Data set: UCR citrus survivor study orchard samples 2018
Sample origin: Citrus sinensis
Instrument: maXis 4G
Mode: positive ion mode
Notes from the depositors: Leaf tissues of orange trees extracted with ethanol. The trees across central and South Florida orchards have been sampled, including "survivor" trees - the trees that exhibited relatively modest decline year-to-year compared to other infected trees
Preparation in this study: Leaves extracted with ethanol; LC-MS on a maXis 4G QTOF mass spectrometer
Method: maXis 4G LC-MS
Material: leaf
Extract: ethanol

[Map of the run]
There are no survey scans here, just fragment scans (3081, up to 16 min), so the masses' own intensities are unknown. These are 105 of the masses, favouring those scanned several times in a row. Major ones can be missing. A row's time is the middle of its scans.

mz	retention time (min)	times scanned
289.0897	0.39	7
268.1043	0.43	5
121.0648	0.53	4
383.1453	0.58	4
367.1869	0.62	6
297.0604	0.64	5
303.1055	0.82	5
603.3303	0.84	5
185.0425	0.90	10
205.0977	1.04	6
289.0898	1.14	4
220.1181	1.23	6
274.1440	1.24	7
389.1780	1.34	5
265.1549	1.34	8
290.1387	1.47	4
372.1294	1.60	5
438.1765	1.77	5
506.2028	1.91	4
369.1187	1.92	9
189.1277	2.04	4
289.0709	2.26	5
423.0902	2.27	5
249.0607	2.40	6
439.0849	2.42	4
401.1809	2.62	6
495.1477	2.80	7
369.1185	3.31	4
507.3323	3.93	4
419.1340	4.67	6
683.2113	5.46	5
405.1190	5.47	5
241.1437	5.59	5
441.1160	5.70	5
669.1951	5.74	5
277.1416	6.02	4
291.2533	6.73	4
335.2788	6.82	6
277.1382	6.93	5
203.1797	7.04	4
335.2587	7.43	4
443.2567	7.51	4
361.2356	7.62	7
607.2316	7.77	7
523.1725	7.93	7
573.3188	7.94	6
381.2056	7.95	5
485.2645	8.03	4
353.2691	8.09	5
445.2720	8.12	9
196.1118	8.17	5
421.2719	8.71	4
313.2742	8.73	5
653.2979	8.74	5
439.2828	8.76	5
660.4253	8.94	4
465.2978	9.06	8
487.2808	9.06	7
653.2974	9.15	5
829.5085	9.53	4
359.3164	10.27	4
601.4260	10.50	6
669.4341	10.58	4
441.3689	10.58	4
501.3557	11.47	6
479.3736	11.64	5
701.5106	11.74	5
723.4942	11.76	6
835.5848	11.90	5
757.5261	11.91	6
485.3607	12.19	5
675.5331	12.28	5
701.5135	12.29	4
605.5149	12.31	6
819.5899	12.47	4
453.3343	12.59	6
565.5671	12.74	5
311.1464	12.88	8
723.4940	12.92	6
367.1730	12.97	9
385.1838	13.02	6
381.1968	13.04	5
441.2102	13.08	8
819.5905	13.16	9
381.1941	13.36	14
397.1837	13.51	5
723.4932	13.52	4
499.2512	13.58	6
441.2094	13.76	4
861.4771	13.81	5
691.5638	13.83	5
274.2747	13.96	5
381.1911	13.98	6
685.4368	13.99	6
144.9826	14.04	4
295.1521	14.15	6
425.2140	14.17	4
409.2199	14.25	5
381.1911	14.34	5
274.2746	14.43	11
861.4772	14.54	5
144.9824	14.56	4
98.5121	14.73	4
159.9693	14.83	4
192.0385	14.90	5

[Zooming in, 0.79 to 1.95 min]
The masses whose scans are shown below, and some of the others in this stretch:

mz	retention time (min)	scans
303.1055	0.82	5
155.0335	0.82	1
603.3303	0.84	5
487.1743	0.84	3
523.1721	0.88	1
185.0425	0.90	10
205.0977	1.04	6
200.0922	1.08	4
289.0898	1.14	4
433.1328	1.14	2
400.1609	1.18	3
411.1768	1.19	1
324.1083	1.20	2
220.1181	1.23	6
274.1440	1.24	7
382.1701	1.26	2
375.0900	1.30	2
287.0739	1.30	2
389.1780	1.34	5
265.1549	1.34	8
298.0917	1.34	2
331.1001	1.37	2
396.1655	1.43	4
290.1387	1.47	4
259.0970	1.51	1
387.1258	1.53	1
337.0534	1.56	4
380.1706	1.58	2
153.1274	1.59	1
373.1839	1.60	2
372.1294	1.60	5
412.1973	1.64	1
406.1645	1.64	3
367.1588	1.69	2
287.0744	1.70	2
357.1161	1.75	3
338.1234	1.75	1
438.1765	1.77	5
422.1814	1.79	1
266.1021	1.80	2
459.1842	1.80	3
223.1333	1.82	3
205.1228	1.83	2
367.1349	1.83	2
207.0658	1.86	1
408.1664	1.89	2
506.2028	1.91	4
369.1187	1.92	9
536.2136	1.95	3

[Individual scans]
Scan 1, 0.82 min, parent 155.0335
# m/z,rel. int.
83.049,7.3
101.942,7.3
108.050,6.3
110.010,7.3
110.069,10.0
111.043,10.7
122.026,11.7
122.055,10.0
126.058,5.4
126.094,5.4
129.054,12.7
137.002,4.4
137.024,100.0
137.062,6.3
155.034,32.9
C7H7O4+; most likely C7H6O4 as [M+H]+. No structure assigned. This scan alone may not settle the call.
Assigned peaks: 83.049: C5H7O+ | 137.024: C7H5O3+ | 155.034: C7H7O4+ precursor
Possible structures for C7H6O4 [M+H]+ (probability): 31% 2,5-dihydroxybenzoic acid, O=C(O)c1cc(O)ccc1O | 3% 2,4-Dihydroxybenzoic acid, O=C(O)c1ccc(O)cc1O | 66% something else

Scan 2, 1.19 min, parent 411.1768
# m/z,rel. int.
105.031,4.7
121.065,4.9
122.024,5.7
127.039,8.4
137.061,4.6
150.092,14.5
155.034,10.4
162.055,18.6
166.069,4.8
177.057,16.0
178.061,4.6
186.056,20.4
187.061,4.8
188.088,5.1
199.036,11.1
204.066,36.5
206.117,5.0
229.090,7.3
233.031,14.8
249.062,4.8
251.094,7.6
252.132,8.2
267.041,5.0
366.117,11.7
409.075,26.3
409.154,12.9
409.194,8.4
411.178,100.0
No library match. No formula scored well. Small ions: 155.034 C7H7O4+, 127.039 C6H7O3+, 121.065 C8H9O+.

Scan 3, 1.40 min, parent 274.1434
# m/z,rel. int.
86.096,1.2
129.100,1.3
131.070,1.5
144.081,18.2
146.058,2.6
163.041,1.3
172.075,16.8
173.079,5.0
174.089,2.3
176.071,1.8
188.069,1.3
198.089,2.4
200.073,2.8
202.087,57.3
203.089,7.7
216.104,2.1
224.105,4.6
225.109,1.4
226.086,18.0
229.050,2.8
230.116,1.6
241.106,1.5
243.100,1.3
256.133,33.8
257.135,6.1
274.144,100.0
C16H20NO3+; most likely C16H19NO3 as [M+H]+. No structure assigned. Class: Quinolines and derivatives.
Assigned peaks: 144.081: C10H10N+ | 172.075: C11H10NO+ | 202.087: C12H12NO2+ | 226.086: C14H12NO2+ | 256.133: C16H18NO2+ | 274.144: C16H20NO3+ precursor
Possible structures (probability): 14% COc1c(CC2OC2(C)C)c(=O)n(C)c2ccccc12 as [M+H]+ | 11% Edulinine, COc1c(CC(O)C(C)(C)O)c(=O)n(C)c2ccccc12 as [M+H-H2O]+ | 11% Orijanone, COc1c(CC(=O)C(C)C)c(=O)n(C)c2ccccc12 as [M+H]+ | 6% COc1c2c(nc3c(C)cccc13)OC(C(C)(C)O)C2 as [M+H]+ (in silico) | 58% something else

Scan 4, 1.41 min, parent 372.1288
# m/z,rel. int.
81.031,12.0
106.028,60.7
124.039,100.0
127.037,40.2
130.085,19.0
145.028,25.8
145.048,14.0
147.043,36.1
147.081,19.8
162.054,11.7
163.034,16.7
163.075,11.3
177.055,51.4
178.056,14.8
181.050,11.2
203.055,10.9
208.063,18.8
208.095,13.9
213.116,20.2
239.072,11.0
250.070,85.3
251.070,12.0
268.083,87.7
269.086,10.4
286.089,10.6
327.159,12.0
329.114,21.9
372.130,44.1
Tentative composition C16H22NO9+. This scan alone may not settle the call.
Assigned peaks: 106.028: C6H4NO+ | 124.039: C6H6NO2+ | 130.085: C6H12NO2+ | 145.028: C9H5O2+ | 147.043: C9H7O2+ | 147.081: C10H11O+ | 162.054: C9H8NO2+ | 163.075: C10H11O2+ | 177.055: C10H9O3+ | 181.050: C9H9O4+ | 203.055: C8H11O6+ | 213.116: C14H15NO+• | 250.070: C12H12NO5+ | 372.130: C16H22NO9+ precursor

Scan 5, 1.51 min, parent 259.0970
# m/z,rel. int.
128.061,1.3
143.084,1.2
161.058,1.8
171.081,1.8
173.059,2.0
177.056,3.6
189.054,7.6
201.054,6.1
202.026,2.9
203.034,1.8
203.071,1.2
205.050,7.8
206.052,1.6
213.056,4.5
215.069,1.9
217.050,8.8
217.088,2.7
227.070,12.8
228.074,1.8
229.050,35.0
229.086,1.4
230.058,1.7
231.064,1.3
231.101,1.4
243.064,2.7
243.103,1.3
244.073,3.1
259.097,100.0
Composition C15H15O4+; not identified further. Class: Coumarins and derivatives.
Assigned peaks: 171.081: C12H11O+ | 173.059: C11H9O2+ | 189.054: C11H9O3+ | 201.054: C12H9O3+ | 203.034: C11H7O4+ | 205.050: C11H9O4+ | 217.050: C12H9O4+ | 227.070: C14H11O3+ | 229.050: C13H9O4+ | 229.086: C14H13O3+ | 243.064: C14H11O4+ | 259.097: C15H15O4+ precursor

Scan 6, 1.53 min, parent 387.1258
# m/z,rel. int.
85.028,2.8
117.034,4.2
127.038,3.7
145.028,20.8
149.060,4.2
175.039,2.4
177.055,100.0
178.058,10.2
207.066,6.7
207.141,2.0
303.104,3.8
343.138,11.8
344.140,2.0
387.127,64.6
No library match. No formula scored well.

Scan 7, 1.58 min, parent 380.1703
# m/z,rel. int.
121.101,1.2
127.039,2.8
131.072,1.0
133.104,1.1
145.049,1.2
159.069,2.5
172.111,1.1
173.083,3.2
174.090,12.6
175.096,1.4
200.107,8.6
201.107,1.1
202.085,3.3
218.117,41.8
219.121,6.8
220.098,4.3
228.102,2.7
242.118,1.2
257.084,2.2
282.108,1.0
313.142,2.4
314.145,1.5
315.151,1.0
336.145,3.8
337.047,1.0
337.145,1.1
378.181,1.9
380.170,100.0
C19H26NO7+; most likely C19H25NO7 as [M+H]+. No structure assigned.
Assigned peaks: 127.039: C6H7O3+ | 200.107: C13H14NO+ | 202.085: C12H12NO2+ | 218.117: C13H16NO2+ | 228.102: C14H14NO2+ | 336.145: C17H22NO6+ | 380.170: C19H26NO7+ precursor

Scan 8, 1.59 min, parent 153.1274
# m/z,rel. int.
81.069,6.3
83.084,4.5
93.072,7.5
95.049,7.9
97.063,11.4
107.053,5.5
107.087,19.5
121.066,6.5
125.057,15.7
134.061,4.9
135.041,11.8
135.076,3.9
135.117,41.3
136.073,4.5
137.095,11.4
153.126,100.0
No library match. No formula scored well. Neutral losses: H2O to 135.117. Small ions: 135.117 C10H15+, 95.049 C6H7O+.

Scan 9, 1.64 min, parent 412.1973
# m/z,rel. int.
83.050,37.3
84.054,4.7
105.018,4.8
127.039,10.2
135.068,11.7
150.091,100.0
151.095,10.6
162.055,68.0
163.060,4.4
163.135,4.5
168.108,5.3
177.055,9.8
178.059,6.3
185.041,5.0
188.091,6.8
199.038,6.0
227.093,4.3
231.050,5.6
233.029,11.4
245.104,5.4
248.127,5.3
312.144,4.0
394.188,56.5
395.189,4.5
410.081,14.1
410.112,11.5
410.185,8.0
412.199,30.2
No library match. No formula scored well. Small ions: 150.091 C9H12NO+, 127.039 C6H7O3+, 83.050 C5H7O+.

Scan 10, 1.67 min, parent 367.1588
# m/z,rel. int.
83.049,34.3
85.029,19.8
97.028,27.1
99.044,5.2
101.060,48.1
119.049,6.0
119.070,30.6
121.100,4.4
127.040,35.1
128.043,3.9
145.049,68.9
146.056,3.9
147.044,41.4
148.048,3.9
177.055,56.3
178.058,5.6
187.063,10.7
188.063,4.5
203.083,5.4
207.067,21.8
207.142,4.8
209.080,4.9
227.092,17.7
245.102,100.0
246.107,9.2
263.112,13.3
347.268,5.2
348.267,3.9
C15H27O10+; most likely C15H26O10 as [M+H]+. No structure assigned. Class: Saccharolipids.
Assigned peaks: 83.049: C5H7O+ | 85.029: C4H5O2+ | 97.028: C5H5O2+ | 99.044: C5H7O2+ | 101.060: C5H9O2+ | 119.049: C8H7O+ | 119.070: C5H11O3+ | 145.049: C6H9O4+ | 147.044: C9H7O2+ | 177.055: C10H9O3+ | 245.102: C11H17O6+ | 263.112: C11H19O7+

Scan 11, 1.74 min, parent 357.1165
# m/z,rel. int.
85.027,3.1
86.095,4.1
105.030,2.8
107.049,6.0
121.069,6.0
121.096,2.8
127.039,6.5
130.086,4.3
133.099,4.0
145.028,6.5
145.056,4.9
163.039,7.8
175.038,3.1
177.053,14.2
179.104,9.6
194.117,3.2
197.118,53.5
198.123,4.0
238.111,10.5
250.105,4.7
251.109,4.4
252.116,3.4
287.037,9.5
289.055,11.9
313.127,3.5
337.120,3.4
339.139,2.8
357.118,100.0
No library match. No formula scored well. Neutral losses: C5H8 to 289.055, C6H12O6 to 177.053. Small ions: 130.086 C6H12NO2+, 127.039 C6H7O3+, 107.049 C7H7O+.

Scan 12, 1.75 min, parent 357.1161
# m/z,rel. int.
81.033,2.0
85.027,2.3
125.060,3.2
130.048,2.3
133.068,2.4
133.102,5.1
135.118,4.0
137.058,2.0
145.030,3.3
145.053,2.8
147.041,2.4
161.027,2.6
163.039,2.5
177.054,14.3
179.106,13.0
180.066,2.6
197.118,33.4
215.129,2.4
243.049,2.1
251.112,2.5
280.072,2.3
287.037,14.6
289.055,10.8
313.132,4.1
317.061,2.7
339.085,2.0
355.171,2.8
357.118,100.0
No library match. No formula scored well. Small ions: 125.060 C7H9O2+, 81.033 C5H5O+.

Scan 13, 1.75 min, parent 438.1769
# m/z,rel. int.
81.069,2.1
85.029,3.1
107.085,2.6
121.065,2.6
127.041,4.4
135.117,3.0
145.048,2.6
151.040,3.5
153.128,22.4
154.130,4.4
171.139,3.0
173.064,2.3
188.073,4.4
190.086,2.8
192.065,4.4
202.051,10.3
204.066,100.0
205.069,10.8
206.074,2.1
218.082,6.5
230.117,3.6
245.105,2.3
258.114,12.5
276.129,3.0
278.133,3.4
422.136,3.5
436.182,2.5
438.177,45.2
Composition C21H28NO9+; not identified further. This scan alone may not settle the call.
Assigned peaks: 153.128: C10H17O+ | 192.065: C10H10NO3+ | 202.051: C11H8NO3+ | 204.066: C11H10NO3+ | 218.082: C12H12NO3+ | 438.177: C21H28NO9+ precursor

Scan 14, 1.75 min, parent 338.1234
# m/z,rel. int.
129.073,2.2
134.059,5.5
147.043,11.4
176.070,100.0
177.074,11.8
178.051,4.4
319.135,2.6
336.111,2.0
C16H20NO7+; most likely C16H19NO7 as [M+H]+. No structure assigned.
Assigned peaks: 134.059: C8H8NO+ | 147.043: C9H7O2+ | 176.070: C10H10NO2+ | 178.051: C9H8NO3+
Possible structures for C16H19NO7 [M+H]+ (probability): 14% Cn1c(=O)cc(OC2OC(CO)C(O)C(O)C2O)c2ccccc21 (in silico) | 86% something else

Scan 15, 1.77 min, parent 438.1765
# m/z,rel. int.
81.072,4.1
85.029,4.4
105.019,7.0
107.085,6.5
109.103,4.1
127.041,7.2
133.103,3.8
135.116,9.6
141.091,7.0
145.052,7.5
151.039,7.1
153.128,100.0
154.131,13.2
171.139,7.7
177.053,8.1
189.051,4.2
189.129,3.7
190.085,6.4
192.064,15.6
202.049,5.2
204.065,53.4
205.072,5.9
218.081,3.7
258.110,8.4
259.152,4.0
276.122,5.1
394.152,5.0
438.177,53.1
C21H28NO9+; most likely C21H27NO9 as [M+H]+. No structure assigned. This scan alone may not settle the call.
Assigned peaks: 85.029: C4H5O2+ | 105.019: C3H5O4+ | 107.085: C8H11+ | 141.091: C8H13O2+ | 151.039: C8H7O3+ | 153.128: C10H17O+ | 192.064: C10H10NO3+ | 202.049: C11H8NO3+ | 204.065: C11H10NO3+ | 276.122: C15H18NO4+ | 438.177: C21H28NO9+ precursor

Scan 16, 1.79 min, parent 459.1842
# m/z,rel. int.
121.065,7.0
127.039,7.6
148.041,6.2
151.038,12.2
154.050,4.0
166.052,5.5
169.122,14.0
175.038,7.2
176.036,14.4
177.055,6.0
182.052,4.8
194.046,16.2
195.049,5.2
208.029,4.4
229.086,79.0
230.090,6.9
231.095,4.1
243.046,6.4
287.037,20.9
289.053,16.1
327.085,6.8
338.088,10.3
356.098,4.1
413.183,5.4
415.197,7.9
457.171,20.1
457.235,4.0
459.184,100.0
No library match. No formula scored well. Small ions: 169.122 C10H17O2+, 154.050 C7H8NO3+, 127.039 C6H7O3+, 121.065 C8H9O+.

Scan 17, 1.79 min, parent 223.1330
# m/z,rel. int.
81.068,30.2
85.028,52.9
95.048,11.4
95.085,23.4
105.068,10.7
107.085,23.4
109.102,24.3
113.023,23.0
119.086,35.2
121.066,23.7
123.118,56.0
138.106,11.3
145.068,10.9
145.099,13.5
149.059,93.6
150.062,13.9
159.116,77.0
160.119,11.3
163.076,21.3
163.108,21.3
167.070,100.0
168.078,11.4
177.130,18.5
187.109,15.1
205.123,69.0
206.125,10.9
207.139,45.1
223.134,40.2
Composition C13H19O3+; not identified further.
Assigned peaks: 85.028: C4H5O2+ | 95.085: C7H11+ | 107.085: C8H11+ | 113.023: C5H5O3+ | 121.066: C8H9O+ | 149.059: C9H9O2+ | 159.116: C12H15+ | 163.076: C10H11O2+ | 167.070: C9H11O3+ | 168.078: C9H12O3+• | 223.134: C13H19O3+ precursor

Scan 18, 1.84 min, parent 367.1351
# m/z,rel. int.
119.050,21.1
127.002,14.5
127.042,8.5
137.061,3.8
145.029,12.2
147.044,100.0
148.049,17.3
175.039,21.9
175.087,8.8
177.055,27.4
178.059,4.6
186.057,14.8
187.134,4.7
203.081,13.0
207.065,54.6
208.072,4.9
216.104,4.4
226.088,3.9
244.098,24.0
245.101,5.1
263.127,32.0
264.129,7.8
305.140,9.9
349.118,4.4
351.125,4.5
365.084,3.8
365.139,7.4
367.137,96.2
C16H24NaO8+; most likely C16H24O8 as [M+Na]+. No structure assigned.
Assigned peaks: 119.050: C8H7O+ | 127.002: C5H3O4+ | 145.029: C9H5O2+ | 147.044: C9H7O2+ | 175.039: C10H7O3+ | 177.055: C10H9O3+ | 187.134: C10H19O3+ | 207.065: C11H11O4+ | 263.127: C15H19O4+ | 367.137: C16H24NaO8+ precursor

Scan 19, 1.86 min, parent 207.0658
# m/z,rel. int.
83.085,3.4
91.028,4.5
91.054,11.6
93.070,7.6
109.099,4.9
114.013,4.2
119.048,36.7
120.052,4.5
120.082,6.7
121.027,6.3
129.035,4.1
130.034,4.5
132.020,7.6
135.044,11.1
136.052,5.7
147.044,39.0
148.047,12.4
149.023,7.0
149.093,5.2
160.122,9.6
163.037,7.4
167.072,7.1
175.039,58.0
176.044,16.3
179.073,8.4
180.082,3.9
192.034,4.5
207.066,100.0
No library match. No formula scored well. Neutral losses: CH4O to 175.039, C2H4O2 to 147.044. Small ions: 93.070 C7H9+, 91.054 C7H7+. Possible markers: 91.054 (benzyl or tropylium).

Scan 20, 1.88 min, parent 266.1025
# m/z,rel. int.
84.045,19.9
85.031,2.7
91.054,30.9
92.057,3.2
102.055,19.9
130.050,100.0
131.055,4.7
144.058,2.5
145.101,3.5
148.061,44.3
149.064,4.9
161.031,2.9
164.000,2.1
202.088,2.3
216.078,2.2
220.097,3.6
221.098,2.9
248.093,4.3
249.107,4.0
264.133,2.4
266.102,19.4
[M+H]+ of C13H15NO5, probably N-Phenylacetylglutamic acid, O=C(O)CCC(NC(=O)Cc1ccccc1)C(=O)O.
Assigned peaks: 84.045: C4H6NO+ | 91.054: C7H7+ benzyl/tropylium | 102.055: C4H8NO2+ | 130.050: C5H8NO3+ | 148.061: C5H10NO4+ (*NC(CCC(=O)O)C(=O)O) | 248.093: C13H14NO4+ | 266.102: C13H16NO5+ precursor
Possible structures for C13H15NO5 [M+H]+ (probability): 84% N-Phenylacetylglutamic acid, O=C(O)CCC(NC(=O)Cc1ccccc1)C(=O)O | 16% something else

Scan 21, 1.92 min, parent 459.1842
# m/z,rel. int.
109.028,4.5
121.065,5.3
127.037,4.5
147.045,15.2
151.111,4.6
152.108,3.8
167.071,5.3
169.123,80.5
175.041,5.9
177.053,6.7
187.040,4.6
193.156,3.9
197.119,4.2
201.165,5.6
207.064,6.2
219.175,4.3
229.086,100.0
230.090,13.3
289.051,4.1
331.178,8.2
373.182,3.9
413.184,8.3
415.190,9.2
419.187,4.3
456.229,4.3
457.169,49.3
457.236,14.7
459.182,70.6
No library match. No formula scored well. Small ions: 169.123 C10H17O2+, 121.065 C8H9O+.

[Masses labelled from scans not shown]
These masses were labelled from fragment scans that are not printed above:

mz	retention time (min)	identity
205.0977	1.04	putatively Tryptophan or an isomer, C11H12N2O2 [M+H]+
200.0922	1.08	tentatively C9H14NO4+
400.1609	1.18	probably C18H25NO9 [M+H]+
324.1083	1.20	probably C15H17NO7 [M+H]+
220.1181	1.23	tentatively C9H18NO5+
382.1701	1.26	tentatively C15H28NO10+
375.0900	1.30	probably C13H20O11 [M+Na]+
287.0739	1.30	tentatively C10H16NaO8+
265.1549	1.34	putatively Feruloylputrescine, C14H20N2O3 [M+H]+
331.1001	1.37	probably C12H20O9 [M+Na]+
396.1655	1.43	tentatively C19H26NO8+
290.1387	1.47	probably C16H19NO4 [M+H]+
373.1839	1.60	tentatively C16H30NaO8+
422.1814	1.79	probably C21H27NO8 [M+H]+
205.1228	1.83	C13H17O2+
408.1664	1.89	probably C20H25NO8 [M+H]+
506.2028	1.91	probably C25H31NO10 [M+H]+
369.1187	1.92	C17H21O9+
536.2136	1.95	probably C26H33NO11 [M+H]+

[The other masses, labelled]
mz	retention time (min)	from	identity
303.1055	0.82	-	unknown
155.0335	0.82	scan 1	probably C7H6O4 [M+H]+
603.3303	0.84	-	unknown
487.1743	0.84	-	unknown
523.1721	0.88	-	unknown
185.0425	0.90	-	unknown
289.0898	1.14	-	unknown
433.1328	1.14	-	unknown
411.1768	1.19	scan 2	unknown
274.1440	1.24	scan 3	probably C16H19NO3 [M+H]+
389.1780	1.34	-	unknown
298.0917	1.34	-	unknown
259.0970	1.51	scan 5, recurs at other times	C15H15O4+ (perhaps background, or a peak's tail)
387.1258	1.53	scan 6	unknown
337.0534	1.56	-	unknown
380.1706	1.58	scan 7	probably C19H25NO7 [M+H]+
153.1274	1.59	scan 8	unknown
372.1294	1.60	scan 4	tentatively C16H22NO9+
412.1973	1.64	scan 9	unknown
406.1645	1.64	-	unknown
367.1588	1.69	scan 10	probably C15H26O10 [M+H]+
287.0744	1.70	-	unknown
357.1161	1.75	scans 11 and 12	unknown
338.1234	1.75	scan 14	probably C16H19NO7 [M+H]+
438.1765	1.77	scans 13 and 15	probably C21H27NO9 [M+H]+
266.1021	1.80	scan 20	likely N-Phenylacetylglutamic acid, C13H15NO5 [M+H]+
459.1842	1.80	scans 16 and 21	unknown
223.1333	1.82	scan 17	C13H19O3+
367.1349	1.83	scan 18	probably C16H24O8 [M+Na]+
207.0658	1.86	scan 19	unknown